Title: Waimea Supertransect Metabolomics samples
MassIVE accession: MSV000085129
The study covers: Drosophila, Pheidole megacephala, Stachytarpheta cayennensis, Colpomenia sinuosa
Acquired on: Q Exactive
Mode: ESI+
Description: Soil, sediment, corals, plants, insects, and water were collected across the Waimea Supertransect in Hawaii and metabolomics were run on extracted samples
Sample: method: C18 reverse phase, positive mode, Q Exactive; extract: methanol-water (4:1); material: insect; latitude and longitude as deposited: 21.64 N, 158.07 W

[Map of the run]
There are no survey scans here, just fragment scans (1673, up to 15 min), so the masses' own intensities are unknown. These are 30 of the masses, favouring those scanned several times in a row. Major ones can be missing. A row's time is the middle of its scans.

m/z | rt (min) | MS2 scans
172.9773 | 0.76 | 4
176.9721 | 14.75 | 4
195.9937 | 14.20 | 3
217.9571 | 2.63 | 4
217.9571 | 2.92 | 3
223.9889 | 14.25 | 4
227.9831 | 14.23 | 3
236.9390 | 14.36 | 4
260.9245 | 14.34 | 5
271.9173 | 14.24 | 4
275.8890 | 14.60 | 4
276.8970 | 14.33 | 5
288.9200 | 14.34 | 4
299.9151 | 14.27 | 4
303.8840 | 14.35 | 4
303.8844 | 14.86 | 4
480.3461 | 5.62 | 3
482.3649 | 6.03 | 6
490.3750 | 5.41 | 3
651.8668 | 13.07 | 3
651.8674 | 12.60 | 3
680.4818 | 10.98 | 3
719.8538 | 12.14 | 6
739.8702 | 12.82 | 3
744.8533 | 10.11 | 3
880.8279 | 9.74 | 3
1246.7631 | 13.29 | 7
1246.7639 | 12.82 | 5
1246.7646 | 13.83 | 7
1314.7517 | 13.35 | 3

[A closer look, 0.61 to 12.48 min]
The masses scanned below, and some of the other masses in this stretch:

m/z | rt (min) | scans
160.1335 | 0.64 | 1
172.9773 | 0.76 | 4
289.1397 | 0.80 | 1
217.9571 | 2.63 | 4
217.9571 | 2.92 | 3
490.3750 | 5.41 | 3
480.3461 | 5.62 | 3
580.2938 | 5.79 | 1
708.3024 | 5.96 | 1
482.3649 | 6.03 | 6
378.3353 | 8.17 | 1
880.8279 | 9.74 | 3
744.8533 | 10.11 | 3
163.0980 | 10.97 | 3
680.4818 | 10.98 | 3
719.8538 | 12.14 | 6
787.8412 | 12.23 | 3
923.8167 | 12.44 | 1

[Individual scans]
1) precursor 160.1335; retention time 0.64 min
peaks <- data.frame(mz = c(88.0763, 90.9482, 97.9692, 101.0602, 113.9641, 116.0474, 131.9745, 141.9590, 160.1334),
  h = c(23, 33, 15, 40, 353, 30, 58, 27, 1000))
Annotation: Neutral losses: C3H9N to 101.0602. Ion formula probably C8H18NO2+.

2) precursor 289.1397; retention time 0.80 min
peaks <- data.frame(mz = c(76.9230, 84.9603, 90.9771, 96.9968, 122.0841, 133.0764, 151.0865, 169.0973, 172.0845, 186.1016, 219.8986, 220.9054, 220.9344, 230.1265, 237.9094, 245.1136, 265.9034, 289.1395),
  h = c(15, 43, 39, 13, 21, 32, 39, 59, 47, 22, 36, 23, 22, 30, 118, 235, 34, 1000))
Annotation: Fragment formulas: 245.1136 C10H17N2O5+, 169.0973 C8H13N2O2+, 151.0865 C8H11N2O+. Likely formula C12H20N2O6 ([M+H]+, ion C12H21N2O6+). Likely class: Carboxylic acids and derivatives.
Structure candidates for C12H20N2O6 [M+H]+, most likely first:
- COC1=C(NC(C(=O)O)C(C)O)CC(O)(CO)CC1=N: 48%
- CN=C1CC(O)(CO)CC(NC(CO)C(=O)O)=C1OC: 4%
- CN=C1CC(O)(CO)CC(NC(C(=O)O)C(C)O)=C1O (in silico): 3%
- not listed: 45%

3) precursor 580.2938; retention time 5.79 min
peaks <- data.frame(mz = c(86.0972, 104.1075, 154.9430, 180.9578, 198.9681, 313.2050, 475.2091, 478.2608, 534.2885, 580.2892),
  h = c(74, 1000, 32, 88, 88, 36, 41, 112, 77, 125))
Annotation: No annotation.

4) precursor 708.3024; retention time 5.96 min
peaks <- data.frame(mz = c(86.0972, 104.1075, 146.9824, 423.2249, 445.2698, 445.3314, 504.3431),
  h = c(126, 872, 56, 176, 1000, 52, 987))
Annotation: No confident match or formula.

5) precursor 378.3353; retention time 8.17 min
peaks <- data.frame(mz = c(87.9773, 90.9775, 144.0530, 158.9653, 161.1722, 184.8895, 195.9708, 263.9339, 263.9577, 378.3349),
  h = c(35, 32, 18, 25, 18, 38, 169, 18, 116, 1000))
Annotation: Composition C22H45NNaO2+; not identified further. This ion alone may not settle the call.

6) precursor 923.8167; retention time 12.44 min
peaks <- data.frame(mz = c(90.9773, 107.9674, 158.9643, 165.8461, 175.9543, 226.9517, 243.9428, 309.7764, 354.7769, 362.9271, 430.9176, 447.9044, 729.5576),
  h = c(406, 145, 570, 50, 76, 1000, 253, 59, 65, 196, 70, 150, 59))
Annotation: Likely salt cluster ion: C13H16NO24Na12K2+.

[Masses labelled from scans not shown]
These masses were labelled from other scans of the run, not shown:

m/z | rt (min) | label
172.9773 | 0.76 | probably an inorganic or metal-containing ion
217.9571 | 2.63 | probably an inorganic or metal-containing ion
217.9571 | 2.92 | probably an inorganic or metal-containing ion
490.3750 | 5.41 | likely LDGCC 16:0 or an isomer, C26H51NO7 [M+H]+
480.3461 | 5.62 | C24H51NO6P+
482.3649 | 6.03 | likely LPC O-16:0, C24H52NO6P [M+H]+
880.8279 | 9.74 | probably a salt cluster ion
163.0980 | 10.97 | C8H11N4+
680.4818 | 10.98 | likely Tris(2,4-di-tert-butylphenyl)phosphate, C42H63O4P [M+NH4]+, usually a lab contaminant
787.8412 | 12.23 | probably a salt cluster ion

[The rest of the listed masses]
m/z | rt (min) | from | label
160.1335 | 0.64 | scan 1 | tentatively C8H18NO2+
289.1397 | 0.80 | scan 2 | probably C12H20N2O6 [M+H]+
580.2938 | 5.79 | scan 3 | no label
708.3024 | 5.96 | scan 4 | no label
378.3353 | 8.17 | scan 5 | probably C22H45NNaO2+
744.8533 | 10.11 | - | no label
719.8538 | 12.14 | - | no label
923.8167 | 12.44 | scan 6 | probably a salt cluster ion